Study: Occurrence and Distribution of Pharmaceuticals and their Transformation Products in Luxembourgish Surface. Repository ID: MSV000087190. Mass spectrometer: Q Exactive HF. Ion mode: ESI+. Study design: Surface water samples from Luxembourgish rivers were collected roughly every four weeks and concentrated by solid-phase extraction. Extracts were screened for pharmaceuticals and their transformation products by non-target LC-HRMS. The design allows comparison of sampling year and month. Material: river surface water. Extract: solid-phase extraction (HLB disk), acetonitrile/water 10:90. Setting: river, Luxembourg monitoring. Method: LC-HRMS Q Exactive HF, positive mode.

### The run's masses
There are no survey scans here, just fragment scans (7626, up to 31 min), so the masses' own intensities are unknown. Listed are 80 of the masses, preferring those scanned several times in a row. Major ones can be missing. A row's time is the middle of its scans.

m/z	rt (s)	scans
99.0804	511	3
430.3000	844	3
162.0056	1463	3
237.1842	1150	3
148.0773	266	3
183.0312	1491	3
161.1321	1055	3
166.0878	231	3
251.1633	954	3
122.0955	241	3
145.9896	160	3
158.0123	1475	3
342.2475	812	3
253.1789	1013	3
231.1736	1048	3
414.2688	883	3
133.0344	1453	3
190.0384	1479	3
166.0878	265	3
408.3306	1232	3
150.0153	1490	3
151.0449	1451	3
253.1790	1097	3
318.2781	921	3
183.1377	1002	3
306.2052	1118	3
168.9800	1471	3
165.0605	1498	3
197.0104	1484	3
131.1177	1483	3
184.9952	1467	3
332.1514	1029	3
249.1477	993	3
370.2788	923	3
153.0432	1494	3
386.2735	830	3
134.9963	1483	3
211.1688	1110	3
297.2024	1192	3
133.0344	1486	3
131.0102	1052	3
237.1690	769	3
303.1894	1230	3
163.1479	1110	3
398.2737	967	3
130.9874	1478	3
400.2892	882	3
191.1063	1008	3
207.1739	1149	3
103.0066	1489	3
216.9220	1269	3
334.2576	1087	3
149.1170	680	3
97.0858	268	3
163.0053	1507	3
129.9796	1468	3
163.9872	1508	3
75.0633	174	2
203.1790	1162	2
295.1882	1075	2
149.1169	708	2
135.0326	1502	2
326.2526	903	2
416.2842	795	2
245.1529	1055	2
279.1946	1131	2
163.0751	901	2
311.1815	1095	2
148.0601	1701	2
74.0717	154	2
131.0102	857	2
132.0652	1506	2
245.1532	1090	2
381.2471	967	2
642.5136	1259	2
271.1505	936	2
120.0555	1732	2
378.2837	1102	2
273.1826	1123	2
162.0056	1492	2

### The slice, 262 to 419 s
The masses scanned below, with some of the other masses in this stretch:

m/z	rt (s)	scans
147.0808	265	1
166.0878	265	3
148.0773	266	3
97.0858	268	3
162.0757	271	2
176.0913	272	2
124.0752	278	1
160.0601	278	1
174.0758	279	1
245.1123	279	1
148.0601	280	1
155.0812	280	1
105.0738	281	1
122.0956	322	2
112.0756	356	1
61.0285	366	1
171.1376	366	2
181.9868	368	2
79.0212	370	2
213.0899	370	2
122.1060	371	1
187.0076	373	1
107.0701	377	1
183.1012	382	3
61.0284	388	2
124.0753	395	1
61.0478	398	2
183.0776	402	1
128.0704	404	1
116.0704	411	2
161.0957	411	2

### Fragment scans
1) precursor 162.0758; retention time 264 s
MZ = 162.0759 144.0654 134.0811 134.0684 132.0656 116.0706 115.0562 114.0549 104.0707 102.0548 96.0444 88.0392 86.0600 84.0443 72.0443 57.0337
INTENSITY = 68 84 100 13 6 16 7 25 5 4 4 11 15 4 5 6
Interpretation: C6H12NO4+; most likely C6H11NO4 as [M+H]+. No structure assigned.
Annotated peaks: 57.0337 C3H5O+ | 72.0443 C3H6NO+ (loss of C3H6O3) | 84.0443 C4H6NO+ (loss of C2H6O3) | 86.0600 C4H8NO+ (loss of C2H4O3) | 88.0392 C3H6NO2+ (loss of C3H6O2) | 96.0444 C5H6NO+ | 102.0548 C4H8NO2+ (loss of C2H4O2) | 104.0707 C4H10NO2+ (loss of C2H2O2) | 114.0549 C5H8NO2+ (loss of CH4O2) | 116.0706 C5H10NO2+ (loss of CH2O2) | 132.0656 C5H10NO3+ (loss of CH2O) | 134.0811 C5H12NO3+ (loss of CO) | 144.0654 C6H10NO3+ (loss of H2O) | 162.0759 C6H12NO4+ precursor

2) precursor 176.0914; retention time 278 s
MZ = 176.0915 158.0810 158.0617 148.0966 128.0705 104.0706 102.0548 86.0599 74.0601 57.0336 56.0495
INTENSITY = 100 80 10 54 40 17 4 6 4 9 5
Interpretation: C7H14NO4+; most likely C7H13NO4 as [M+H]+. No structure assigned.
Annotated peaks: 56.0495 C3H6N+ | 57.0336 C3H5O+ | 74.0601 C3H8NO+ | 86.0599 C4H8NO+ (loss of C3H6O3) | 102.0548 C4H8NO2+ (loss of C3H6O2) | 104.0706 C4H10NO2+ (loss of C3H4O2) | 128.0705 C6H10NO2+ (loss of CH4O2) | 148.0966 C6H14NO3+ (loss of CO) | 158.0810 C7H12NO3+ (loss of H2O) | 176.0915 C7H14NO4+ precursor
Ranked candidates for C7H13NO4 [M+H]+: O=C1OCCC1NC(CO)CO (in silico) 0.09 | 4-(2,3-dihydroxypropyl)morpholin-3-one, O=C1COCCN1CC(O)CO 0.04 | O=CCCN(C=O)C(CO)CO (in silico) 0.03 | none of these 0.84

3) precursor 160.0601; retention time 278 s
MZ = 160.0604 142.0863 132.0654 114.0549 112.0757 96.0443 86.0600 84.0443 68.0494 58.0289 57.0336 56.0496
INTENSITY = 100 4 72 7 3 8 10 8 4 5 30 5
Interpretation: Ion formula C6H10NO4+; adduct and structure open.
Annotated peaks: 56.0496 C3H6N+ | 57.0336 C3H5O+ | 58.0289 C2H4NO+ | 68.0494 C4H6N+ (loss of C2H4O4) | 84.0443 C4H6NO+ (loss of C2H4O3) | 86.0600 C4H8NO+ (loss of C2H2O3) | 96.0443 C5H6NO+ (loss of CH2O2 + H2O) | 114.0549 C5H8NO2+ (loss of CH2O2) | 132.0654 C5H10NO3+ (loss of CO) | 160.0604 C6H10NO4+ precursor

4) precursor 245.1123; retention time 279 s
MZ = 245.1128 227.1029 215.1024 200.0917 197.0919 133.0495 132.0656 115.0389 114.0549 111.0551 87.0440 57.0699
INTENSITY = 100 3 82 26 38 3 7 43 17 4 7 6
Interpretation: Formula only (level 4): C10H16N2O5, [M+H]+.
Annotated peaks: 57.0699 C4H9+ | 87.0440 C4H7O2+ | 111.0551 C5H7N2O+ | 114.0549 C5H8NO2+ | 115.0389 C5H7O3+ | 132.0656 C5H10NO3+ | 133.0495 C5H9O4+ | 197.0919 C9H13N2O3+ (loss of CH4O2) | 200.0917 C9H14NO4+ (loss of CH3NO) | 215.1024 C9H15N2O4+ (loss of CH2O) | 227.1029 C10H15N2O4+ (loss of H2O) | 245.1128 C10H17N2O5+ precursor

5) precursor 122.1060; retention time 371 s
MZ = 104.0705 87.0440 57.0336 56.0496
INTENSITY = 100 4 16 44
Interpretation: Not annotated.

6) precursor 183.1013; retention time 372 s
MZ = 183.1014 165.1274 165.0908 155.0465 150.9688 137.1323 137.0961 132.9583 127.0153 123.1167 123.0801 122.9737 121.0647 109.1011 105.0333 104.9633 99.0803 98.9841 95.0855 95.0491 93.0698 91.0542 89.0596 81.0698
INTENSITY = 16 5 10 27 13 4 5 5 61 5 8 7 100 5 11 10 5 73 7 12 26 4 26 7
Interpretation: C10H15O3+; most likely C10H14O3 as [M+H]+. No structure assigned.
Annotated peaks: 81.0698 C6H9+ | 89.0596 C4H9O2+ (loss of C6H6O) | 91.0542 C7H7+ (loss of C3H8O3) | 93.0698 C7H9+ (loss of C3H6O3) | 95.0491 C6H7O+ (loss of C4H8O2) | 95.0855 C7H11+ (loss of C3H4O3) | 99.0803 C6H11O+ (loss of C4H4O2) | 105.0333 C7H5O+ | 109.1011 C8H13+ (loss of C2H2O3) | 121.0647 C8H9O+ (loss of C2H6O2) | 123.0801 C8H11O+ (loss of C2H4O2) | 137.0961 C9H13O+ (loss of CH2O2) | 165.0908 C10H13O2+ (loss of H2O) | 183.1014 C10H15O3+ precursor
Ranked candidates for C10H14O3 [M+H]+: 2-(2-phenoxyethoxy)ethanol, OCCOCCOc1ccccc1 0.23 | none of these 0.77

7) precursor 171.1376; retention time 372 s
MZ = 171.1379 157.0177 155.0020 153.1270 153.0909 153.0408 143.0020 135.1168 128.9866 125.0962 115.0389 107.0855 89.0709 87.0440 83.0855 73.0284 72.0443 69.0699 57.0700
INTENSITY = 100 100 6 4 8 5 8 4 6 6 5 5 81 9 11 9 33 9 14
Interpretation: C10H19O2+; most likely C10H18O2 as [M+H]+. No structure assigned.

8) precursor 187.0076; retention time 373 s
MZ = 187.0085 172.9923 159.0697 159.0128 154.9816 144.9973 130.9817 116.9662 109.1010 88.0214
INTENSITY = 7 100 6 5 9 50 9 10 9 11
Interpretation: Neutral losses: C2H2O to 144.9973.

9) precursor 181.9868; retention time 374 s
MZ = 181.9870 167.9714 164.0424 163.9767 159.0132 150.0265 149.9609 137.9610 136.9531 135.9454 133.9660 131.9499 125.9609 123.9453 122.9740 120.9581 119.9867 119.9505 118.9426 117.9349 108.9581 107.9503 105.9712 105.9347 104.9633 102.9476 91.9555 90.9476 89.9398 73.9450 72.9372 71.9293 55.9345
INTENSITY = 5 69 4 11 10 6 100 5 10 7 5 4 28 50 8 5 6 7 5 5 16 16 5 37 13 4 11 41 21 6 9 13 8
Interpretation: Likely inorganic or metal-containing ion.

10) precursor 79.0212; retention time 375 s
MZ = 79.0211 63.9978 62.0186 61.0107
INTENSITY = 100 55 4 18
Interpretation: Dimethyl sulfoxide, C[S+](C)[O-]; C2H6OS, [M+H]+. No standard was run.
Annotated peaks: 61.0107 C2H5S+ (loss of H2O) | 79.0211 C2H7OS+ precursor
Ranked candidates for C2H6OS [M+H]+: Dimethyl sulfoxide, C[S+](C)[O-] 0.90 | none of these 0.10

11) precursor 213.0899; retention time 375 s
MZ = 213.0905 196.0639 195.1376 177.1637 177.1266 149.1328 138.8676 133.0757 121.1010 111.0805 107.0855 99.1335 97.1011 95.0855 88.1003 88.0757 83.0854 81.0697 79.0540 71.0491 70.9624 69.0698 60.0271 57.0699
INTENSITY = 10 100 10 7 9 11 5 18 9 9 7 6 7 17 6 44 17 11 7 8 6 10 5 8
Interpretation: Ion formula probably C9H14ClN4+.
Annotated peaks: 57.0699 C4H9+ | 69.0698 C5H9+ | 79.0540 C6H7+ | 81.0697 C6H9+ | 83.0854 C6H11+ | 95.0855 C7H11+ | 97.1011 C7H13+ | 133.0757 C8H9N2+ (loss of CH5ClN2) | 196.0639 C9H11ClN3+ (loss of NH3) | 213.0905 C9H14ClN4+ precursor

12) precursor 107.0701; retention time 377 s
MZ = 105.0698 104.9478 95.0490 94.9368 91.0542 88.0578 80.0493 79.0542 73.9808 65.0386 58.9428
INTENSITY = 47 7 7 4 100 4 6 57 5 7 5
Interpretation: Ion formula probably C4H11O3+. The call may need more than this one scan.

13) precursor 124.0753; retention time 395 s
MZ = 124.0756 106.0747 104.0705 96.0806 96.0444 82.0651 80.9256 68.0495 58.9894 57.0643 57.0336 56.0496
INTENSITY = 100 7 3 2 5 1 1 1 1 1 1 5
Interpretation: Ion formula C7H10NO+; adduct and structure open.
Annotated peaks: 56.0496 C3H6N+ (loss of C4H4O) | 57.0336 C3H5O+ (loss of C4H5N) | 68.0495 C4H6N+ (loss of C3H4O) | 82.0651 C5H8N+ (loss of C2H2O) | 96.0444 C5H6NO+ (loss of C2H4) | 96.0806 C6H10N+ (loss of CO) | 124.0756 C7H10NO+ precursor

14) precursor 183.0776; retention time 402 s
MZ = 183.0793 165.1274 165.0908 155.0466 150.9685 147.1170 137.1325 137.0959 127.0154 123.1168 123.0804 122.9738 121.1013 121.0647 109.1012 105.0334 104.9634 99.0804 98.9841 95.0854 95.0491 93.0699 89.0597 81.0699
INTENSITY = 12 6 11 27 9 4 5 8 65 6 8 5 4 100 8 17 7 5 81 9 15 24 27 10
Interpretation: Ion formula C11H12NaO+; adduct and structure open. This ion alone may not settle the call.
Annotated peaks: 81.0699 C6H9+ | 93.0699 C7H9+ (loss of C4H3NaO) | 95.0491 C6H7O+ (loss of C5H5Na) | 95.0854 C7H11+ (loss of C4HNaO) | 105.0334 C7H5O+ (loss of C4H7Na) | 121.0647 C8H9O+ (loss of C3H3Na) | 123.0804 C8H11O+ (loss of C3HNa) | 127.0154 C7H4NaO+ (loss of C4H8) | 155.0466 C9H8NaO+ (loss of C2H4) | 183.0793 C11H12NaO+ precursor

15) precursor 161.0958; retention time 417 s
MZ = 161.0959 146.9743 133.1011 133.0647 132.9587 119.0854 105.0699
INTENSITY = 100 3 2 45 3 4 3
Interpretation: Ion formula C11H13O+; adduct and structure open.
Annotated peaks: 105.0699 C8H9+ (loss of C3H4O) | 119.0854 C9H11+ (loss of C2H2O) | 133.0647 C9H9O+ (loss of C2H4) | 133.1011 C10H13+ (loss of CO) | 161.0959 C11H13O+ precursor

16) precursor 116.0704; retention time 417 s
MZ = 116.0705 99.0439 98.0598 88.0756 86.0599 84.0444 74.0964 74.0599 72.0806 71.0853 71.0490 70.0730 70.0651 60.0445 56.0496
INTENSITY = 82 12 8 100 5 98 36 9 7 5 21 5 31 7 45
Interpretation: C5H10NO2+; most likely C5H9NO2 as [M+H]+. No structure assigned.
Annotated peaks: 56.0496 C3H6N+ (loss of C2H4O2) | 60.0445 C2H6NO+ (loss of C3H4O) | 70.0651 C4H8N+ (loss of CH2O2) | 71.0490 C4H7O+ (loss of CH3NO) | 72.0806 C4H10N+ (loss of CO2) | 74.0599 C3H8NO+ (loss of C2H2O) | 84.0444 C4H6NO+ (loss of CH4O) | 86.0599 C4H8NO+ (loss of CH2O) | 88.0756 C4H10NO+ (loss of CO) | 98.0598 C5H8NO+ (loss of H2O) | 99.0439 C5H7O2+ (loss of NH3) | 116.0705 C5H10NO2+ precursor

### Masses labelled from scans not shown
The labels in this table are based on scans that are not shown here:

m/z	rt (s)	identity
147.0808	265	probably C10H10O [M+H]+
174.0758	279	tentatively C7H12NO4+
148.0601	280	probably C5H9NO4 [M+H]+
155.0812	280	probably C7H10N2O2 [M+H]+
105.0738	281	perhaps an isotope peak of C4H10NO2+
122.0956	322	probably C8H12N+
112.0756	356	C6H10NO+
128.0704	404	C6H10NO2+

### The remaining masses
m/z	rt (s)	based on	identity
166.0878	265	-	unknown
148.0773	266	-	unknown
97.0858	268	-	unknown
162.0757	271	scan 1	probably C6H11NO4 [M+H]+
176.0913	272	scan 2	probably C7H13NO4 [M+H]+
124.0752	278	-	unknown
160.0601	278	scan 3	C6H10NO4+
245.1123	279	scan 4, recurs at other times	probably C10H16N2O5 [M+H]+ (perhaps background, or a peak's tail)
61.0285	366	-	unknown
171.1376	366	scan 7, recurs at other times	probably C10H18O2 [M+H]+ (perhaps background, or a peak's tail)
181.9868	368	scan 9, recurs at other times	probably an inorganic or metal-containing ion (perhaps background, or a peak's tail)
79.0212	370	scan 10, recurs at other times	Dimethyl sulfoxide, C2H6OS [M+H]+, usually a lab contaminant (perhaps background, or a peak's tail)
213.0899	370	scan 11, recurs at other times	tentatively C9H14ClN4+ (perhaps background, or a peak's tail)
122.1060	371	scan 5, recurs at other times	unknown (perhaps background, or a peak's tail)
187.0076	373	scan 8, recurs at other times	unknown (perhaps background, or a peak's tail)
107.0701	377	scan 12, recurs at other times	tentatively C4H11O3+ (perhaps background, or a peak's tail)
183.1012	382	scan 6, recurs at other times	probably C10H14O3 [M+H]+ (perhaps background, or a peak's tail)
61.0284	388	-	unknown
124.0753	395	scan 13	C7H10NO+
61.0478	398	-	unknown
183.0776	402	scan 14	probably C11H12NaO+
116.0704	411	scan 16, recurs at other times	probably C5H9NO2 [M+H]+ (perhaps background, or a peak's tail)
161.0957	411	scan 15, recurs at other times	C11H13O+ (perhaps background, or a peak's tail)